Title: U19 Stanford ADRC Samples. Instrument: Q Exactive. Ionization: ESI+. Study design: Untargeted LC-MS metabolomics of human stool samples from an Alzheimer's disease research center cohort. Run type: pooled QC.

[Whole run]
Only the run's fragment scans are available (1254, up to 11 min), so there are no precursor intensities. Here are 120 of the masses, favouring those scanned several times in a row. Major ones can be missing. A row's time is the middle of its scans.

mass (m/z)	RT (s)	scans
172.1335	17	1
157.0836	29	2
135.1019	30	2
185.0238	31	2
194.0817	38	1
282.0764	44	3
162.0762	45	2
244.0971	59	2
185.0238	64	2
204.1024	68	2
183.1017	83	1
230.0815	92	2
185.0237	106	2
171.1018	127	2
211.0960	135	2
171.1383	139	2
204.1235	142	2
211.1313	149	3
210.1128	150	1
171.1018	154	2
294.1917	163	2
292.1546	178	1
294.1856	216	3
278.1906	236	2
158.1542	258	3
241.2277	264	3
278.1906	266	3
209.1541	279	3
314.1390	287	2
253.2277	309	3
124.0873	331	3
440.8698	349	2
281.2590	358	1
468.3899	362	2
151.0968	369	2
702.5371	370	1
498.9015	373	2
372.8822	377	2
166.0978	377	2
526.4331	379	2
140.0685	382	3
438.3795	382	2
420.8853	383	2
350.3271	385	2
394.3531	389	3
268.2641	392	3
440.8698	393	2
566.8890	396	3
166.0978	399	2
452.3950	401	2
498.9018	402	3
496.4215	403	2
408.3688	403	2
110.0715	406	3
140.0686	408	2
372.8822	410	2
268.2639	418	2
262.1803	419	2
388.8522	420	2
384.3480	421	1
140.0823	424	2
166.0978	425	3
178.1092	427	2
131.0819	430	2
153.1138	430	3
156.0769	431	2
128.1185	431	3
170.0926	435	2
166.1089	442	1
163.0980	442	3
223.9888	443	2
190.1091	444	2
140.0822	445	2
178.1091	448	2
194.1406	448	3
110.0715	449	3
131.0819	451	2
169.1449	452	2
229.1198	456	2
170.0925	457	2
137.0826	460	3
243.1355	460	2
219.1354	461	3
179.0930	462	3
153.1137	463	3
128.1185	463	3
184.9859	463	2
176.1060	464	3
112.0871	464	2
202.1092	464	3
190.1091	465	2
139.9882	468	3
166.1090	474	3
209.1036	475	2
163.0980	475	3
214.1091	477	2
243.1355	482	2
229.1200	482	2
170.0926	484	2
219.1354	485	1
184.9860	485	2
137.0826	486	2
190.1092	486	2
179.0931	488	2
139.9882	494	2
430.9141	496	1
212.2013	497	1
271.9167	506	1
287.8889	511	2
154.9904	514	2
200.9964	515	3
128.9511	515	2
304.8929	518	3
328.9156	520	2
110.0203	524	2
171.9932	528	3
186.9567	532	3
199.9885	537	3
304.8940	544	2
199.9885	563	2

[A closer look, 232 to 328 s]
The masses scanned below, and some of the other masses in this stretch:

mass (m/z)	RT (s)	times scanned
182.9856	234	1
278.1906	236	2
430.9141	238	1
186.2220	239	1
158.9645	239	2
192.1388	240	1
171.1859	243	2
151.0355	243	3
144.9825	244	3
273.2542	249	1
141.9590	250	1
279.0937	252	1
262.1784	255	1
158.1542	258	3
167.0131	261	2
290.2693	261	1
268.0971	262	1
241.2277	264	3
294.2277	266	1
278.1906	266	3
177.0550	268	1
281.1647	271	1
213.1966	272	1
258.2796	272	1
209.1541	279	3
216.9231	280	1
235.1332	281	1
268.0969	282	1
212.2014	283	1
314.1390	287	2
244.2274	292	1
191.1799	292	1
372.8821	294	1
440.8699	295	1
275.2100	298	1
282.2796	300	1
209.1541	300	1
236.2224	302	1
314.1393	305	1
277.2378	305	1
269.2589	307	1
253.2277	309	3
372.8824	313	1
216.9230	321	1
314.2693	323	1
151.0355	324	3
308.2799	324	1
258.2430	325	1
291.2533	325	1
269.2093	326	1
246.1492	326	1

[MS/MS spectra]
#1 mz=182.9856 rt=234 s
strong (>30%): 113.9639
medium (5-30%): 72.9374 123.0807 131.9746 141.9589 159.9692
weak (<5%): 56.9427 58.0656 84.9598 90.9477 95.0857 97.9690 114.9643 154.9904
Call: Reads as inorganic or metal-containing ion.

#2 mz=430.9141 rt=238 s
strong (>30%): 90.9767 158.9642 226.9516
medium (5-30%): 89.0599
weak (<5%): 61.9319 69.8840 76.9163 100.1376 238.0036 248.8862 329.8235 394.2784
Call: Reads as salt cluster ion.

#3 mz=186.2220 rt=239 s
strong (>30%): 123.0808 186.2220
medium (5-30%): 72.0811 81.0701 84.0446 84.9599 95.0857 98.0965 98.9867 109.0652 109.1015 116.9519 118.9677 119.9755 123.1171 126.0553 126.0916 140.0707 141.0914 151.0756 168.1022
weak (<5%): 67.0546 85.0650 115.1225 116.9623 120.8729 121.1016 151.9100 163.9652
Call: Best ion formula, uncertain: C12H28N+. The call may need more than this one scan.

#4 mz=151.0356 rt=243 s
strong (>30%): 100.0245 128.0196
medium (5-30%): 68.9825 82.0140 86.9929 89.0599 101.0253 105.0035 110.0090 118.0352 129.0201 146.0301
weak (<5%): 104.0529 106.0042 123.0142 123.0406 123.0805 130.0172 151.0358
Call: Probably not a sample metabolite as such: magnesium adduct ion, MgC5H7N2O2+.

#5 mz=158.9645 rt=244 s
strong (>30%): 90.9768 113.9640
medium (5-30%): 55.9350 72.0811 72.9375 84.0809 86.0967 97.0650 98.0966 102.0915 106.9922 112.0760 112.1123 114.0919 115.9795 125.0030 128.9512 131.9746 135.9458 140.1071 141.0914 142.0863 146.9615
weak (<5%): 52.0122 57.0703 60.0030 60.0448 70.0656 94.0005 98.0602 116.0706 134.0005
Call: Reads as salt cluster ion. A better scan would help confirm this.

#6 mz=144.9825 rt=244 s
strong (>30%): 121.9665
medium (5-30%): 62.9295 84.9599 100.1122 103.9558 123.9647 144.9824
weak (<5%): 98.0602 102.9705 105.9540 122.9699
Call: Reads as inorganic or metal-containing ion.

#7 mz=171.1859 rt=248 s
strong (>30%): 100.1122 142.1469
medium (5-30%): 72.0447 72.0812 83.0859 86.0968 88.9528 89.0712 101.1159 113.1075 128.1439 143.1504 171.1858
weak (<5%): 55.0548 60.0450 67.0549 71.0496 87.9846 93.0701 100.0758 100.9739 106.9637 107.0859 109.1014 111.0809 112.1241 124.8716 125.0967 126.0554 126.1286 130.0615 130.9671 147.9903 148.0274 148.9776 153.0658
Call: C10H23N2+; most likely C10H22N2 as [M+H]+. No structure assigned.
Ranked candidates for C10H22N2 [M+H]+:
N,N,N',N'-tetraethylethene-1,2-diamine, CCN(C=CN(CC)CC)CC (0.17)
something else (0.83)
Peak assignments:
72.0812 = C4H10N+
83.0859 = C6H11+
86.0968 = C5H12N+
93.0701 = C7H9+
100.1122 = C6H14N+
113.1075 = C6H13N2+
128.1439 = C8H18N+
171.1858 = C10H23N2+ (precursor)

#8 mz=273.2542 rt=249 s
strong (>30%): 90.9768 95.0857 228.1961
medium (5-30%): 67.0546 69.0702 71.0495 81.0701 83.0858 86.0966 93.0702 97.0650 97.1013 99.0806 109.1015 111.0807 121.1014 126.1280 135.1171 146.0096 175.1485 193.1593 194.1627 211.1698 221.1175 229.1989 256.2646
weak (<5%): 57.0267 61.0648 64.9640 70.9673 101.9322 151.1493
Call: Losses from the precursor: C2H7N to 228.1961. Low-mass fragments fit 126.1280 C8H16N+, 109.1015 C8H13+, 99.0806 C6H11O+, 97.1013 C7H13+, 95.0857 C7H11+, 86.0966 C5H12N+, 83.0858 C6H11+, 81.0701 C6H9+, 71.0495 C4H7O+, 69.0702 C5H9+, 67.0546 C5H7+.

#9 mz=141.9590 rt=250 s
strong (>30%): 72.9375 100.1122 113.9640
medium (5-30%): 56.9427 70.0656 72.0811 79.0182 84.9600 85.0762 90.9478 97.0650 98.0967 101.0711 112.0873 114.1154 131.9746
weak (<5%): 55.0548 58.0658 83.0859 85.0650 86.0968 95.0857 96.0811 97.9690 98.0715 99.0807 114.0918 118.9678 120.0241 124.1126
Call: Reads as inorganic or metal-containing ion. A better scan would help confirm this.

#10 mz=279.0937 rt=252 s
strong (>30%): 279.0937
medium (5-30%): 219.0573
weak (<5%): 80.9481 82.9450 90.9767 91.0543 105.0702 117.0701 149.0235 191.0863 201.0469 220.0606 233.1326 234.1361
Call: Best ion formula, uncertain: C18H16OP+.

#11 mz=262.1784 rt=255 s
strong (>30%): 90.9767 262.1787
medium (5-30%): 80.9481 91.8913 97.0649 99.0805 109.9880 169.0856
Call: Reads as inorganic or metal-containing ion.

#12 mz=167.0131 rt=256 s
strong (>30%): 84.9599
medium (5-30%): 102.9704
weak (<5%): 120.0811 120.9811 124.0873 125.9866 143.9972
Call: Reads as inorganic or metal-containing ion.

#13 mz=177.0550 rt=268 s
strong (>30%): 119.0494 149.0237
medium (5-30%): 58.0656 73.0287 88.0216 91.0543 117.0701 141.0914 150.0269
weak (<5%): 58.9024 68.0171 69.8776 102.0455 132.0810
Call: [M+H-H2O]+ of C10H10O4, probably Monoethyl phthalate, CCOC(=O)c1ccccc1C(=O)O.
Ranked candidates for C10H10O4 [M+H-H2O]+:
Monoethyl phthalate, CCOC(=O)c1ccccc1C(=O)O (0.72)
something else (0.28)
Peak assignments:
73.0287 = C3H5O2+
91.0543 = C7H7+
119.0494 = C8H7O+
149.0237 = C8H5O3+

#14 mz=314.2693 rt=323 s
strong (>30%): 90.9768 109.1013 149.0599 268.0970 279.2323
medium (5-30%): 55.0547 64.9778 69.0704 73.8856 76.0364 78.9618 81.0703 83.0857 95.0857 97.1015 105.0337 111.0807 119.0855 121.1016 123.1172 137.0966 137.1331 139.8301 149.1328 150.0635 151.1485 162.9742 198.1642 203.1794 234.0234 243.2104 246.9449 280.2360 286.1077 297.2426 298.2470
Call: C18H36NO3+; most likely C18H32O3 as [M+NH4]+. No structure assigned.

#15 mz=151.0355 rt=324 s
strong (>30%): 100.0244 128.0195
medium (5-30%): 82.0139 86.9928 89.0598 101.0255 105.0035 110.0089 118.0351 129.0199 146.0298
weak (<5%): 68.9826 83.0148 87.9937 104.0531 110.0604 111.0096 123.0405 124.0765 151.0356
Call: Probably not a sample metabolite as such: magnesium adduct ion, MgC5H7N2O2+.

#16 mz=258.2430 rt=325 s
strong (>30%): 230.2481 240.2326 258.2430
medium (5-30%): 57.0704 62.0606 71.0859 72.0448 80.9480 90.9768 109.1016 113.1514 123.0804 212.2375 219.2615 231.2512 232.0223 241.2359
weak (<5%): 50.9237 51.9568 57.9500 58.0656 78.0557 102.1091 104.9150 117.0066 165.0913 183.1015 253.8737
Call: C15H32NO2+; most likely C15H31NO2 as [M+H]+. No structure assigned.
Ranked candidates for C15H31NO2 [M+H]+:
CCCCCCCCCCCCN(C=O)CCO (in silico) (0.20)
something else (0.80)
Peak assignments:
57.0704 = C4H9+
58.0656 = C3H8N+
62.0606 = C2H8NO+
71.0859 = C5H11+
72.0448 = C3H6NO+
78.0557 = C2H8NO2+
109.1016 = C8H13+
123.0804 = C8H11O+
212.2375 = C14H30N+
230.2481 = C14H32NO+
240.2326 = C15H30NO+
258.2430 = C15H32NO2+ (precursor)

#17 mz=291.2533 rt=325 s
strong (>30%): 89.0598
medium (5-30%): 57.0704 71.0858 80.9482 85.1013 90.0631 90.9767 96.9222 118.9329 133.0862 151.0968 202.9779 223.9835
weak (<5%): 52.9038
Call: [M+H]+ of C16H34O4; probably 2-[2-(2-decoxyethoxy)ethoxy]ethanol, CCCCCCCCCCOCCOCCOCCO or a near isomer. Likely class: Organooxygen compounds.
Peak assignments:
57.0704 = C4H9+
71.0858 = C5H11+
85.1013 = C6H13+
151.0968 = C6H15O4+

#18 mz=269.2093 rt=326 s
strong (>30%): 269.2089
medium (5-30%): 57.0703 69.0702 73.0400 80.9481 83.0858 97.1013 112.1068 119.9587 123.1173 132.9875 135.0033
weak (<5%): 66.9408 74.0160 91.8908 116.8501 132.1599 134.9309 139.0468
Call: Composition C14H30NaO3+; not identified further. Another ion of the same compound would help confirm this.

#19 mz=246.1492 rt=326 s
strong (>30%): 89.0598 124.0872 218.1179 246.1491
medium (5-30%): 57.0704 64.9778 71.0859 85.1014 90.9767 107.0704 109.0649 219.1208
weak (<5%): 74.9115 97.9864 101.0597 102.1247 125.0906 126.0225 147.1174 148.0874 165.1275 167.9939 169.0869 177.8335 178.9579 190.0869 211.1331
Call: Best ion formula, uncertain: C15H20NO2+. Another ion of the same compound would help confirm this.

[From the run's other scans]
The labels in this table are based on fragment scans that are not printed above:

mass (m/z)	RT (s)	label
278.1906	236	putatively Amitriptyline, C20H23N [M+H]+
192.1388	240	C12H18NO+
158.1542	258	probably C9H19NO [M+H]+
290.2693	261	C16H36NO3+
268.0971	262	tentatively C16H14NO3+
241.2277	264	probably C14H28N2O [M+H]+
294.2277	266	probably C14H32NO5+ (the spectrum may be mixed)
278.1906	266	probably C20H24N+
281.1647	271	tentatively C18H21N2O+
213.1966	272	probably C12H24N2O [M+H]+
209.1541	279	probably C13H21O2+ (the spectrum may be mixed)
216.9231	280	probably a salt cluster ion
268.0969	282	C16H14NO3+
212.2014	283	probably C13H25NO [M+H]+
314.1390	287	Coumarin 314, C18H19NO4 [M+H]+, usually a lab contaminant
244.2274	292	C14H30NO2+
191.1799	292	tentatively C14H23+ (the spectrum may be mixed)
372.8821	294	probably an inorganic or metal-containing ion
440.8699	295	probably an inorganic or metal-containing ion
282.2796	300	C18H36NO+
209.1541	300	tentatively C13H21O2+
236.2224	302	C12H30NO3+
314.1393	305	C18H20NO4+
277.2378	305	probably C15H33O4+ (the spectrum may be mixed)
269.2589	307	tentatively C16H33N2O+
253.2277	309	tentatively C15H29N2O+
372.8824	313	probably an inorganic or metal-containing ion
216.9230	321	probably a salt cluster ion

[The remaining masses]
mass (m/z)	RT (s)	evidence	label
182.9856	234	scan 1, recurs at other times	probably an inorganic or metal-containing ion (perhaps background, or a peak's tail)
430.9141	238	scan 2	probably a salt cluster ion
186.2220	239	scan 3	tentatively C12H28N+
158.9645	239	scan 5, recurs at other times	probably a salt cluster ion (perhaps background, or a peak's tail)
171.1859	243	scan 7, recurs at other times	probably C10H22N2 [M+H]+ (perhaps background, or a peak's tail)
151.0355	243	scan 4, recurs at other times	probably a magnesium adduct ion (perhaps background, or a peak's tail)
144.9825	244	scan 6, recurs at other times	probably an inorganic or metal-containing ion (perhaps background, or a peak's tail)
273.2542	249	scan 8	unknown
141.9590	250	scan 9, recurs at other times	probably an inorganic or metal-containing ion (perhaps background, or a peak's tail)
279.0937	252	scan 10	tentatively C18H16OP+
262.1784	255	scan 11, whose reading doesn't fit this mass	unknown
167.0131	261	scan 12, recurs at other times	probably an inorganic or metal-containing ion (perhaps background, or a peak's tail)
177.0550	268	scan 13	likely Monoethyl phthalate, C10H10O4 [M+H-H2O]+, usually a lab contaminant
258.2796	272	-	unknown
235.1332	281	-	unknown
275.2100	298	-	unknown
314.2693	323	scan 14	probably C18H32O3 [M+NH4]+
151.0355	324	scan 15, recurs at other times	probably a magnesium adduct ion (perhaps background, or a peak's tail)
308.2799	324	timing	probably [M+NH4]+ of the molecule that gives 291.2533 (likely 2-[2-(2-decoxyethoxy)ethoxy]ethanol or an isomer), usually a lab contaminant
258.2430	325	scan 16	probably C15H31NO2 [M+H]+
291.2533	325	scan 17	likely 2-[2-(2-decoxyethoxy)ethoxy]ethanol or an isomer, C16H34O4 [M+H]+, usually a lab contaminant
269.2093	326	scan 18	probably C14H30NaO3+
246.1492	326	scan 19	tentatively C15H20NO2+

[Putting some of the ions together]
- At 325 s, 2 masses probably come from one molecule, likely 2-[2-(2-decoxyethoxy)ethoxy]ethanol or an isomer (C16H34O4), usually a lab contaminant: 291.2533 [M+H]+ and 308.2799 [M+NH4]+.